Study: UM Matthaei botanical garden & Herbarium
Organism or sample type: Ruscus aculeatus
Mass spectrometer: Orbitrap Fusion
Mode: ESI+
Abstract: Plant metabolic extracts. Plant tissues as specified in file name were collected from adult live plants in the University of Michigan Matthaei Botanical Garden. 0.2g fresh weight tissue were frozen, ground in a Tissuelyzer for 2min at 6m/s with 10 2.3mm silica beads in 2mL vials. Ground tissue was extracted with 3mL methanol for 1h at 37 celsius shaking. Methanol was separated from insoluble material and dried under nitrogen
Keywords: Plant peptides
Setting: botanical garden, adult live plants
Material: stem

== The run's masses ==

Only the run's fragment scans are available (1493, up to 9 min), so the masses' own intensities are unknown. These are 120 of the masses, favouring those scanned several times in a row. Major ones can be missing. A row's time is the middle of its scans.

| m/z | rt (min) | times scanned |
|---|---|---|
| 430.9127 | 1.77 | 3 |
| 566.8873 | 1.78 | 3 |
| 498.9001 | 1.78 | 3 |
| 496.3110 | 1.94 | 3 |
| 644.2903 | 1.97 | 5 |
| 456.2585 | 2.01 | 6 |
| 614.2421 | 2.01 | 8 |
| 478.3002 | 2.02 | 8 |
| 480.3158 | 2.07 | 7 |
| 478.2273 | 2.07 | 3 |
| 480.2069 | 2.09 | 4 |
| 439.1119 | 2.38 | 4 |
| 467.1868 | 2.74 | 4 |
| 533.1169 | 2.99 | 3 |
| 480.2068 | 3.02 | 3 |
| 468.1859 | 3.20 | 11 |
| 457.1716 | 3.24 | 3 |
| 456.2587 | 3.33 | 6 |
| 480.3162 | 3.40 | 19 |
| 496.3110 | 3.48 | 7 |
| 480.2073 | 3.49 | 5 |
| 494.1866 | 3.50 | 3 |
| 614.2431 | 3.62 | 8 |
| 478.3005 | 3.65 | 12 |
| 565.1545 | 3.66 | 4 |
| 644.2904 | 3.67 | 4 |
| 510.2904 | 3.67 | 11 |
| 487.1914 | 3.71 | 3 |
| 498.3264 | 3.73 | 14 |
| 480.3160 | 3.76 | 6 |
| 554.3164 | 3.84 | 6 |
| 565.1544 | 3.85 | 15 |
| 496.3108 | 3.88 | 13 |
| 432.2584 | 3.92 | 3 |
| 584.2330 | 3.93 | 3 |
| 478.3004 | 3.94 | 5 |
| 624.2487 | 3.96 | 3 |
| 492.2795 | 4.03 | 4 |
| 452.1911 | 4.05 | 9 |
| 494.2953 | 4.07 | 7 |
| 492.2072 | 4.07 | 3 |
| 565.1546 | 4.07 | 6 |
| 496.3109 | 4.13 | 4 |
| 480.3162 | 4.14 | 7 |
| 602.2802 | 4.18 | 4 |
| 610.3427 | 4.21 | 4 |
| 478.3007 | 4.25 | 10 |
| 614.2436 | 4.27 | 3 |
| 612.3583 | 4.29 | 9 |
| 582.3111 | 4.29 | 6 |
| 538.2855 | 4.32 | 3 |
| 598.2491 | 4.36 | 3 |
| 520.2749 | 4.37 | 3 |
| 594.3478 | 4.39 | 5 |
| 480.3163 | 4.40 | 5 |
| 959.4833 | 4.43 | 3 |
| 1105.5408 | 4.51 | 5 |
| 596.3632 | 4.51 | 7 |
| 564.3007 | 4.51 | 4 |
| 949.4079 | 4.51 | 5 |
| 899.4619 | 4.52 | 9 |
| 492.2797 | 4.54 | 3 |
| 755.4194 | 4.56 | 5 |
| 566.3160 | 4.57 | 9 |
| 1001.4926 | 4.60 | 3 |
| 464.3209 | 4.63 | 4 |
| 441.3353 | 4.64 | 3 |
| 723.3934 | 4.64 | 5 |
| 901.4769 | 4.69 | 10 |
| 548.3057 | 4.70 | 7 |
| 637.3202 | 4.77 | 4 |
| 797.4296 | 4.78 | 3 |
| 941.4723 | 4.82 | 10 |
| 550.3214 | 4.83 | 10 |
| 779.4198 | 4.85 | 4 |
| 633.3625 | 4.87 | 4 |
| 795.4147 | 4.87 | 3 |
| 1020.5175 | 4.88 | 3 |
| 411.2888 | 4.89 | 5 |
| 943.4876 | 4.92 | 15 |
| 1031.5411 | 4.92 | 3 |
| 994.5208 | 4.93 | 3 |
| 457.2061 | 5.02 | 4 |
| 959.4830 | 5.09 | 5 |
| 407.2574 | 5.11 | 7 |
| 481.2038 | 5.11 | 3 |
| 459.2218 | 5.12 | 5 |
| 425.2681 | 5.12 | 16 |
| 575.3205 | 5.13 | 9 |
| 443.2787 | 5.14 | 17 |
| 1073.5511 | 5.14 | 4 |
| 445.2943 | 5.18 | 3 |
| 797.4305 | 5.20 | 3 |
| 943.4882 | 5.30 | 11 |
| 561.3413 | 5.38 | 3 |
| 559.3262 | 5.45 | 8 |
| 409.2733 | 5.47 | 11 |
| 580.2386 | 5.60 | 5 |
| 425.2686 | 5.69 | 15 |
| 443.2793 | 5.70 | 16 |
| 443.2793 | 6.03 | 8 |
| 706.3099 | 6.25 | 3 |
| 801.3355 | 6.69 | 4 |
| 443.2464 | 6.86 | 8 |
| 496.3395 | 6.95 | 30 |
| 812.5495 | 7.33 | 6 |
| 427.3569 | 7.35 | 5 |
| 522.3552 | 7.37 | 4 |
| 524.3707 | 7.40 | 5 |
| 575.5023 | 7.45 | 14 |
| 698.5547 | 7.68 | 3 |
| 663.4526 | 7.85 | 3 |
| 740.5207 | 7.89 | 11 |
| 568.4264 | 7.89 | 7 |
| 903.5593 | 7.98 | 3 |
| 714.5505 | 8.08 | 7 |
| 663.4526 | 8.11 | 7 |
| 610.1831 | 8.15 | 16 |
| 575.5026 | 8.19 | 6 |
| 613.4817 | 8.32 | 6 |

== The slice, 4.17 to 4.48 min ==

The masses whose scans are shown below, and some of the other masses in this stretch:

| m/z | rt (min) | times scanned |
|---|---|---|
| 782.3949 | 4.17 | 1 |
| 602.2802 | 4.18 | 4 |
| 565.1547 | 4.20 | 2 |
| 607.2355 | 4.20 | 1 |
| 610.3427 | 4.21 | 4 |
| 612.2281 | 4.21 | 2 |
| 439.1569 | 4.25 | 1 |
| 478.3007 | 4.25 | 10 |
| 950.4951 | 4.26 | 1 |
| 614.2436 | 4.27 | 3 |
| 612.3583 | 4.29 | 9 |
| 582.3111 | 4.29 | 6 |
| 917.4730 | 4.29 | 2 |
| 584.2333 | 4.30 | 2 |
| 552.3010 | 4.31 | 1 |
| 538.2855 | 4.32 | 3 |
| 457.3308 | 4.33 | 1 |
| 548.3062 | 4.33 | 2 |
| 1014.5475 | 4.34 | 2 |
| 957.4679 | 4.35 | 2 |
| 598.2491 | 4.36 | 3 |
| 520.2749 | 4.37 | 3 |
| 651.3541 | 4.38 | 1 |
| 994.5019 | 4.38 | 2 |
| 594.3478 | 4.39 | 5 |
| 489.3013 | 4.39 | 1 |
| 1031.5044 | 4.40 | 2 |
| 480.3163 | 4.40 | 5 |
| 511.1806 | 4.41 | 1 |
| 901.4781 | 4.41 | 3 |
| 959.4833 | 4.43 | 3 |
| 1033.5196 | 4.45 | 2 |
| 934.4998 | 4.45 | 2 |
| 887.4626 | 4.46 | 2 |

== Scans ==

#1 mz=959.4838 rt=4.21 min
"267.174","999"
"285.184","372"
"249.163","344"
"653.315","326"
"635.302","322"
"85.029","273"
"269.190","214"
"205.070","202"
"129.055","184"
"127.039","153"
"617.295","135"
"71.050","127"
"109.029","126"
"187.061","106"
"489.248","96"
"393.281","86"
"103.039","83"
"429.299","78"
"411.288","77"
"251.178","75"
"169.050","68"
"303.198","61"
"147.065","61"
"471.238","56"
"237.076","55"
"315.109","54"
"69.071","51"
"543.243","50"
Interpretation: Likely formula C47H74O20 ([M+H]+, ion C47H75O20+). Confidence 0.91. Class: Steroids and steroid derivatives.
Peaks: 69.071: C5H9+; 71.050: C4H7O+; 85.029: C4H5O2+; 103.039: C4H7O3+; 109.029: C6H5O2+; 129.055: C6H9O3+; 147.065: C6H11O4+; 169.050: C8H9O4+; 187.061: C8H11O5+; 205.070: C8H13O6+; 237.076: C12H13O5+; 249.163: C19H21+; 251.178: C19H23+; 267.174: C19H23O+; 269.190: C19H25O+; 285.184: C19H25O2+; 411.288: C27H39O3+; 429.299: C27H41O4+; 471.238: C27H35O7+; 489.248: C27H37O8+; 543.243: C26H39O12+; 617.295: C33H45O11+; 653.315: C33H49O13+

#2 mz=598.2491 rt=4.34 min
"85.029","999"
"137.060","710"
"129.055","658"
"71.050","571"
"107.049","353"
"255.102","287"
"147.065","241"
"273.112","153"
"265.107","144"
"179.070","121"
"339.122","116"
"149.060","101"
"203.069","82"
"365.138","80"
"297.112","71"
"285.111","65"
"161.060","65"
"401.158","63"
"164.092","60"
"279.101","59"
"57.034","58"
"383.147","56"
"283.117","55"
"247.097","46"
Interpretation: Likely formula C28H36O13 ([M+NH4]+, ion C28H40NO13+). Confidence 1.00.
Peaks: 57.034: C3H5O+; 71.050: C4H7O+; 85.029: C4H5O2+; 107.049: C7H7O+; 129.055: C6H9O3+; 137.060: C8H9O2+; 147.065: C6H11O4+; 149.060: C9H9O2+; 161.060: C10H9O2+; 164.092: C6H14NO4+; 179.070: C10H11O3+; 203.069: C12H11O3+; 247.097: C14H15O4+; 255.102: C16H15O3+; 265.107: C14H17O5+; 273.112: C16H17O4+; 279.101: C18H15O3+; 283.117: C14H19O6+; 285.111: C17H17O4+; 297.112: C18H17O4+; 401.158: C22H25O7+

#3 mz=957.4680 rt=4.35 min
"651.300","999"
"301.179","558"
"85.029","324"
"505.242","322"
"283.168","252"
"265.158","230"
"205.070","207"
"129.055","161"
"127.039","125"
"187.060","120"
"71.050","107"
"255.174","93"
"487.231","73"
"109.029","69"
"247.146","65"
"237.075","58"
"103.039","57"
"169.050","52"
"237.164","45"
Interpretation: Likely formula C47H72O20 ([M+H]+, ion C47H73O20+). Confidence 0.95. Class: Steroids and steroid derivatives.
Peaks: 71.050: C4H7O+; 85.029: C4H5O2+; 103.039: C4H7O3+; 109.029: C6H5O2+; 129.055: C6H9O3+; 169.050: C8H9O4+; 187.060: C8H11O5+; 205.070: C8H13O6+; 237.075: C12H13O5+; 237.164: C18H21+; 255.174: C18H23O+; 265.158: C19H21O+; 283.168: C19H23O2+; 301.179: C19H25O3+; 487.231: C27H35O8+; 505.242: C27H37O9+; 651.300: C33H47O13+

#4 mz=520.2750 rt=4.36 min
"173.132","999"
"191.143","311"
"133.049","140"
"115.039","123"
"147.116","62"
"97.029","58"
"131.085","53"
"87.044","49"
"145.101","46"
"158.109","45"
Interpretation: Level 3: related to the [M+NH4]+ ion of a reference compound, CC(C=CC1(O)C(C)CC(=O)CC1(C)C)OC1OC(COC2OCC(O)C(O)C2O)C(O)C(O)C1O, with -H2O (-18.0106 Da). That gives C24H42NO11+. The scaffold is a hypothesis.
Peaks: 87.044: C4H7O2+; 97.029: C5H5O2+; 115.039: C5H7O3+; 133.049: C5H9O4+; 173.132: C13H17+; 191.143: C13H19O+

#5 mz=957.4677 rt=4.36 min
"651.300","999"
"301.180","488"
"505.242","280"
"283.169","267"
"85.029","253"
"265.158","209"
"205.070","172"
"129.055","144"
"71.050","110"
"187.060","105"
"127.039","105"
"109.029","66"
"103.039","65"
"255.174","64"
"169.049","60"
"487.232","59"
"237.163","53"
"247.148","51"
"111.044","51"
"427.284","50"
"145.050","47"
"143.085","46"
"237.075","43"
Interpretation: Likely formula C47H72O20 ([M+H]+, ion C47H73O20+). Confidence 0.95. Class: Steroids and steroid derivatives.
Peaks: 71.050: C4H7O+; 85.029: C4H5O2+; 103.039: C4H7O3+; 109.029: C6H5O2+; 111.044: C6H7O2+; 129.055: C6H9O3+; 143.085: C11H11+; 145.050: C6H9O4+; 169.049: C8H9O4+; 187.060: C8H11O5+; 205.070: C8H13O6+; 237.075: C12H13O5+; 237.163: C18H21+; 247.148: C19H19+; 255.174: C18H23O+; 265.158: C19H21O+; 283.169: C19H23O2+; 301.180: C19H25O3+; 427.284: C27H39O4+; 487.232: C27H35O8+; 505.242: C27H37O9+; 651.300: C33H47O13+

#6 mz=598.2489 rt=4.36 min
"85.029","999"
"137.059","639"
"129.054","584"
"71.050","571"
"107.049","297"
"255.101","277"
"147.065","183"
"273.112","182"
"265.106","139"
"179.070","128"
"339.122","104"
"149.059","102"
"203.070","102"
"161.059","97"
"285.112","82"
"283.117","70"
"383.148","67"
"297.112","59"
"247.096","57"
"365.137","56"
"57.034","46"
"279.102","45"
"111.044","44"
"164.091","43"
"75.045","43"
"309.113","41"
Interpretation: Likely formula C28H36O13 ([M+NH4]+, ion C28H40NO13+). Confidence 1.00.
Peaks: 57.034: C3H5O+; 71.050: C4H7O+; 75.045: C3H7O2+; 85.029: C4H5O2+; 107.049: C7H7O+; 111.044: C6H7O2+; 129.054: C6H9O3+; 137.059: C8H9O2+; 147.065: C6H11O4+; 149.059: C9H9O2+; 161.059: C10H9O2+; 164.091: C6H14NO4+; 179.070: C10H11O3+; 203.070: C12H11O3+; 247.096: C14H15O4+; 255.101: C16H15O3+; 265.106: C14H17O5+; 273.112: C16H17O4+; 279.102: C18H15O3+; 283.117: C14H19O6+; 285.112: C17H17O4+; 297.112: C18H17O4+; 309.113: C19H17O4+

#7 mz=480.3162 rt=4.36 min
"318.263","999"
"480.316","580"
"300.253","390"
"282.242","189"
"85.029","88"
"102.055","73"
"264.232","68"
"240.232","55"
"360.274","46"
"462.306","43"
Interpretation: Ion formula C23H46NO9+; adduct and structure open. Confidence 0.97. Class: Fatty Acyls.
Peaks: 85.029: C4H5O2+; 102.055: C4H8NO2+; 240.232: C15H30NO+; 282.242: C17H32NO2+; 300.253: C17H34NO3+; 318.263: C17H36NO4+; 360.274: C19H38NO5+; 462.306: C23H44NO8+; 480.316: C23H46NO9+ precursor

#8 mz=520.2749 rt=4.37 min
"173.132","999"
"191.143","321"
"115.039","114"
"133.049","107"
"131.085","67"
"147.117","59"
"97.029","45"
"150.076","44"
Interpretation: Likely formula C24H38O11 ([M+NH4]+, ion C24H42NO11+). Confidence 0.99. Class: Fatty Acyls.
Peaks: 97.029: C5H5O2+; 115.039: C5H7O3+; 131.085: C10H11+; 133.049: C5H9O4+; 147.117: C11H15+; 150.076: C5H12NO4+; 173.132: C13H17+; 191.143: C13H19O+

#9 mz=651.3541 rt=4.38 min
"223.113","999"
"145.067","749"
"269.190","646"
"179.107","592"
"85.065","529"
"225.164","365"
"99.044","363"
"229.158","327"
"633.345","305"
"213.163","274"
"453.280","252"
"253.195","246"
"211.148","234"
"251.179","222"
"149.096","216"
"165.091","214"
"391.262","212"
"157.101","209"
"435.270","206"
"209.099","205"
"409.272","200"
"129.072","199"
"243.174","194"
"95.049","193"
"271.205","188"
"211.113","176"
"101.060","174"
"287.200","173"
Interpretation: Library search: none. No formula scored well. Losses from the precursor: H2O to 633.345. Fragments with one fitting formula: 157.101 C12H13+, 149.096 C10H13O+, 101.060 C5H9O2+, 99.044 C5H7O2+, 95.049 C6H7O+, 85.065 C5H9O+.

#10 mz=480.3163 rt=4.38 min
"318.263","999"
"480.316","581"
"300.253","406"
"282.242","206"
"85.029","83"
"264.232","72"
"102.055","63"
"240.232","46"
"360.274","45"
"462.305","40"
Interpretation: Ion formula C23H46NO9+; adduct and structure open. Confidence 0.97. Class: Fatty Acyls.
Peaks: 85.029: C4H5O2+; 102.055: C4H8NO2+; 240.232: C15H30NO+; 282.242: C17H32NO2+; 300.253: C17H34NO3+; 318.263: C17H36NO4+; 360.274: C19H38NO5+; 462.305: C23H44NO8+; 480.316: C23H46NO9+ precursor

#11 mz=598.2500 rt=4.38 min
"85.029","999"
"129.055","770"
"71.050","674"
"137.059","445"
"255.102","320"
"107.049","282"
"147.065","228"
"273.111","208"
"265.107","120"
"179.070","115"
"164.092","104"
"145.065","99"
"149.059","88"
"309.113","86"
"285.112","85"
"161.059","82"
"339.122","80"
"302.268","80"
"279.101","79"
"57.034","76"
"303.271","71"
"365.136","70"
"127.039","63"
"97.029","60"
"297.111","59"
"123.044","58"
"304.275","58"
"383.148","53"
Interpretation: Likely formula C28H36O13 ([M+NH4]+, ion C28H40NO13+). Confidence 0.99.
Peaks: 57.034: C3H5O+; 71.050: C4H7O+; 85.029: C4H5O2+; 97.029: C5H5O2+; 107.049: C7H7O+; 123.044: C7H7O2+; 129.055: C6H9O3+; 137.059: C8H9O2+; 145.065: C10H9O+; 147.065: C6H11O4+; 149.059: C9H9O2+; 161.059: C10H9O2+; 164.092: C6H14NO4+; 179.070: C10H11O3+; 255.102: C16H15O3+; 265.107: C14H17O5+; 279.101: C18H15O3+; 285.112: C17H17O4+; 297.111: C18H17O4+

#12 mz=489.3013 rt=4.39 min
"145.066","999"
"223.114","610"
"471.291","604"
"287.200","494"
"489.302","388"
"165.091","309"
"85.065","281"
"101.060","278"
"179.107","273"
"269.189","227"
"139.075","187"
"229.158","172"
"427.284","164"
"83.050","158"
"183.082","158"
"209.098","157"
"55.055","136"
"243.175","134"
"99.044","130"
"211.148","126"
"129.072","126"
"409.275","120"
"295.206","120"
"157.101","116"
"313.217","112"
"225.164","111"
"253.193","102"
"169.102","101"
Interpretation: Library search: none. No formula scored well. Losses from the precursor: H2O to 471.291. Fragments with one fitting formula: 169.102 C13H13+, 165.091 C10H13O2+, 157.101 C12H13+, 101.060 C5H9O2+, 99.044 C5H7O2+, 85.065 C5H9O+, 83.050 C5H7O+.

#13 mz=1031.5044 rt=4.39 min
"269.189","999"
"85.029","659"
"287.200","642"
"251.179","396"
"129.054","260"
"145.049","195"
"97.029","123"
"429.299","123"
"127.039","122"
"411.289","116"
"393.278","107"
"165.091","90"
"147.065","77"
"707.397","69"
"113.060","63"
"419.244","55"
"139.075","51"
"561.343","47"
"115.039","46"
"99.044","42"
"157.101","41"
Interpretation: [M+H-H2O]+ of C50H80O23; a weak lead is Ruscoside, C=C(CCC1(O)OC2CC3C4CC=C5CC(OC6OCC(O)C(O)C6OC6OC(C)C(O)C(OC7OC(CO)C(O)C(O)C7O)C6O)CC(O)C5(C)C4CCC3(C)C2C1C)COC1OC(CO)C(O)C(O)C1O or something close to it. Confidence 0.51. Class: Steroids and steroid derivatives.
Peaks: 85.029: C4H5O2+; 97.029: C5H5O2+; 99.044: C5H7O2+; 113.060: C6H9O2+; 115.039: C5H7O3+; 129.054: C6H9O3+; 139.075: C8H11O2+; 145.049: C6H9O4+; 147.065: C6H11O4+; 157.101: C12H13+; 165.091: C10H13O2+; 251.179: C19H23+; 269.189: C19H25O+; 287.200: C19H27O2+; 393.278: C27H37O2+; 411.289: C27H39O3+; 419.244: C24H35O6+; 429.299: C27H41O4+; 707.397: C38H59O12+

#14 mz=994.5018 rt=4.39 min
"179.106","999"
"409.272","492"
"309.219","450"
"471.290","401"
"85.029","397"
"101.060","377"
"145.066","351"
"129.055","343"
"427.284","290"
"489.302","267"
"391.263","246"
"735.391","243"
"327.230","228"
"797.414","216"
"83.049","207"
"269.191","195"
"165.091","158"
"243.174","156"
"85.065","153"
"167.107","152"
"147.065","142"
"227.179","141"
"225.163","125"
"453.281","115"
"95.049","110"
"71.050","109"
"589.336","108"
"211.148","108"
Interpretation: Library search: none. No formula scored well. Fragments with one fitting formula: 167.107 C10H15O2+, 129.055 C6H9O3+, 101.060 C5H9O2+, 95.049 C6H7O+, 85.065 C5H9O+, 85.029 C4H5O2+, 83.049 C5H7O+, 71.050 C4H7O+.

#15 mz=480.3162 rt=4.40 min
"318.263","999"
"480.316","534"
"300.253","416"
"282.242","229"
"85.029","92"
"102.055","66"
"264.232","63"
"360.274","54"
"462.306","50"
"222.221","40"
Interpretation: Ion formula C23H46NO9+; adduct and structure open. Confidence 0.97. Class: Fatty Acyls.
Peaks: 85.029: C4H5O2+; 102.055: C4H8NO2+; 222.221: C15H28N+; 282.242: C17H32NO2+; 300.253: C17H34NO3+; 318.263: C17H36NO4+; 360.274: C19H38NO5+; 462.306: C23H44NO8+; 480.316: C23H46NO9+ precursor

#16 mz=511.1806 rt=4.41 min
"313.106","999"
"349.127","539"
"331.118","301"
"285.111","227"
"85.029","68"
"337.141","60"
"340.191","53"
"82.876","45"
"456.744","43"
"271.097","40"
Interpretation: Likely formula C24H30O12 ([M+H]+, ion C24H31O12+). Confidence 0.77.
Peaks: 85.029: C4H5O2+; 271.097: C16H15O4+; 313.106: C18H17O5+; 331.118: C18H19O6+; 349.127: C18H21O7+

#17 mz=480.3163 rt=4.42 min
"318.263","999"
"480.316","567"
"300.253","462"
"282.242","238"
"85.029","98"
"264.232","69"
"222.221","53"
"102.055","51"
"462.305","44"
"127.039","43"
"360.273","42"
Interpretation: Ion formula C23H46NO9+; adduct and structure open. Confidence 0.97. Class: Fatty Acyls.
Peaks: 85.029: C4H5O2+; 102.055: C4H8NO2+; 222.221: C15H28N+; 282.242: C17H32NO2+; 300.253: C17H34NO3+; 318.263: C17H36NO4+; 360.273: C19H38NO5+; 462.305: C23H44NO8+; 480.316: C23H46NO9+ precursor

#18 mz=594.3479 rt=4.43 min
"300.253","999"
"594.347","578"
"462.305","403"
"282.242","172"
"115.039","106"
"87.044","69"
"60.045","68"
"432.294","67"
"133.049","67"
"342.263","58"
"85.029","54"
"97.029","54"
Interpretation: Tentative composition C28H52NO12+. Confidence 0.65.
Peaks: 60.045: C2H6NO+; 85.029: C4H5O2+; 87.044: C4H7O2+; 97.029: C5H5O2+; 115.039: C5H7O3+; 133.049: C5H9O4+; 282.242: C17H32NO2+; 300.253: C17H34NO3+; 342.263: C19H36NO4+; 432.294: C22H42NO7+; 462.305: C23H44NO8+; 594.347: C28H52NO12+ precursor

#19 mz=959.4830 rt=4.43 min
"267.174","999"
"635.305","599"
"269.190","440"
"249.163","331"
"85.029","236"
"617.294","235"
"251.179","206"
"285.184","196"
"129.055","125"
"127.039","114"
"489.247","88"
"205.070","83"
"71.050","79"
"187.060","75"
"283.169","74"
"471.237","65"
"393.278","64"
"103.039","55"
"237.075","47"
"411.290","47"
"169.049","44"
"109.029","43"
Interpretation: Likely formula C47H74O20 ([M+H]+, ion C47H75O20+). Confidence 0.92. Class: Steroids and steroid derivatives.
Peaks: 71.050: C4H7O+; 85.029: C4H5O2+; 103.039: C4H7O3+; 109.029: C6H5O2+; 129.055: C6H9O3+; 169.049: C8H9O4+; 187.060: C8H11O5+; 205.070: C8H13O6+; 237.075: C12H13O5+; 249.163: C19H21+; 251.179: C19H23+; 267.174: C19H23O+; 269.190: C19H25O+; 283.169: C19H23O2+; 285.184: C19H25O2+; 393.278: C27H37O2+; 411.290: C27H39O3+; 471.237: C27H35O7+; 489.247: C27H37O8+; 617.294: C33H45O11+; 635.305: C33H47O12+

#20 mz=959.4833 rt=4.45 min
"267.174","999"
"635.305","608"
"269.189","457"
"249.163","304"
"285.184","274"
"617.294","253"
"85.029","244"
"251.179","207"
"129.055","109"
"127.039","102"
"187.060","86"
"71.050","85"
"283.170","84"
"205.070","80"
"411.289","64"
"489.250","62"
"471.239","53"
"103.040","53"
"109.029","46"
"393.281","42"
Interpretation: Likely formula C47H74O20 ([M+H]+, ion C47H75O20+). Confidence 0.92. Class: Steroids and steroid derivatives.
Peaks: 71.050: C4H7O+; 85.029: C4H5O2+; 103.040: C4H7O3+; 109.029: C6H5O2+; 129.055: C6H9O3+; 187.060: C8H11O5+; 205.070: C8H13O6+; 249.163: C19H21+; 251.179: C19H23+; 267.174: C19H23O+; 269.189: C19H25O+; 283.170: C19H23O2+; 285.184: C19H25O2+; 411.289: C27H39O3+; 471.239: C27H35O7+; 617.294: C33H45O11+; 635.305: C33H47O12+

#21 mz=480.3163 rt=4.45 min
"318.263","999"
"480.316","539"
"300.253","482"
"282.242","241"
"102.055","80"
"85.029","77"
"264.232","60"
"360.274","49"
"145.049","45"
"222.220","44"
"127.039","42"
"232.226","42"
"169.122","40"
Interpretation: Ion formula C23H46NO9+; adduct and structure open. Confidence 0.97. Class: Fatty Acyls.
Peaks: 85.029: C4H5O2+; 102.055: C4H8NO2+; 145.049: C6H9O4+; 169.122: C10H17O2+; 232.226: C13H30NO2+; 282.242: C17H32NO2+; 300.253: C17H34NO3+; 318.263: C17H36NO4+; 360.274: C19H38NO5+; 480.316: C23H46NO9+ precursor

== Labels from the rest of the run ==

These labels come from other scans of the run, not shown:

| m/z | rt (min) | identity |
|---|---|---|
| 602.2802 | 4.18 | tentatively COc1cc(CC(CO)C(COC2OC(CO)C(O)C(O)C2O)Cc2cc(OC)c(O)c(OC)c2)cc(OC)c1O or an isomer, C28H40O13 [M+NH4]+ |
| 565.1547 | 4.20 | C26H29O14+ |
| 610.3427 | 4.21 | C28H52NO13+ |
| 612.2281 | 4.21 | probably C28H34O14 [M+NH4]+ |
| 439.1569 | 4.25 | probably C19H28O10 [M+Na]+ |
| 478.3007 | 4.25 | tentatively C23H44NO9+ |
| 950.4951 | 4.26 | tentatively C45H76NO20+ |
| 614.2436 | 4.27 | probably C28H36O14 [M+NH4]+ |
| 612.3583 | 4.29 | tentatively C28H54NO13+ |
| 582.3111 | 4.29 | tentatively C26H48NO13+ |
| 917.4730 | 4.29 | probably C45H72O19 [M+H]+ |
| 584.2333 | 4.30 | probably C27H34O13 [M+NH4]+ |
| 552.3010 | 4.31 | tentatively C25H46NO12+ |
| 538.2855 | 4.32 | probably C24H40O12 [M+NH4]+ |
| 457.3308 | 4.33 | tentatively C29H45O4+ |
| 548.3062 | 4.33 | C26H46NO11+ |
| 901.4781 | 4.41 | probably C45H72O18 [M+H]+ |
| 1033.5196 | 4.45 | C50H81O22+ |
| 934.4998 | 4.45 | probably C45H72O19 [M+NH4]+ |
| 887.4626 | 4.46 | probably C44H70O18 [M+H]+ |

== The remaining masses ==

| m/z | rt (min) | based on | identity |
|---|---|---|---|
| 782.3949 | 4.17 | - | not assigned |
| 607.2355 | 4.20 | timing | probably [M+Na]+ of the molecule that gives 602.2802 (C28H40O13) |
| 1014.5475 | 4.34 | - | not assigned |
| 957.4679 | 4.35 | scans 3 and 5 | probably C47H72O20 [M+H]+ |
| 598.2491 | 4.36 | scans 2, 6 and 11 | probably C28H36O13 [M+NH4]+ |
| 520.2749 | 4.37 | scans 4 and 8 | probably C24H38O11 [M+NH4]+ |
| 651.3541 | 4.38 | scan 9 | not assigned |
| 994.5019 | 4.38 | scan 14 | not assigned |
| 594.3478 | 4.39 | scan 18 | tentatively C28H52NO12+ |
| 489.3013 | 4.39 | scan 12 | not assigned |
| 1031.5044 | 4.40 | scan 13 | tentatively Ruscoside or an isomer, C50H80O23 [M+H-H2O]+ |
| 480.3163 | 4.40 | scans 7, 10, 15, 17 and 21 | C23H46NO9+ |
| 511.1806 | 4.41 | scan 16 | probably C24H30O12 [M+H]+ |
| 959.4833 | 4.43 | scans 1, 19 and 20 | probably C47H74O20 [M+H]+ |

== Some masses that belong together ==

- At 4.18 min, 2 masses probably come from one molecule, tentatively COc1cc(CC(CO)C(COC2OC(CO)C(O)C(O)C2O)Cc2cc(OC)c(O)c(OC)c2)cc(OC)c1O or an isomer (C28H40O13): 602.2802 [M+NH4]+ and 607.2355 [M+Na]+.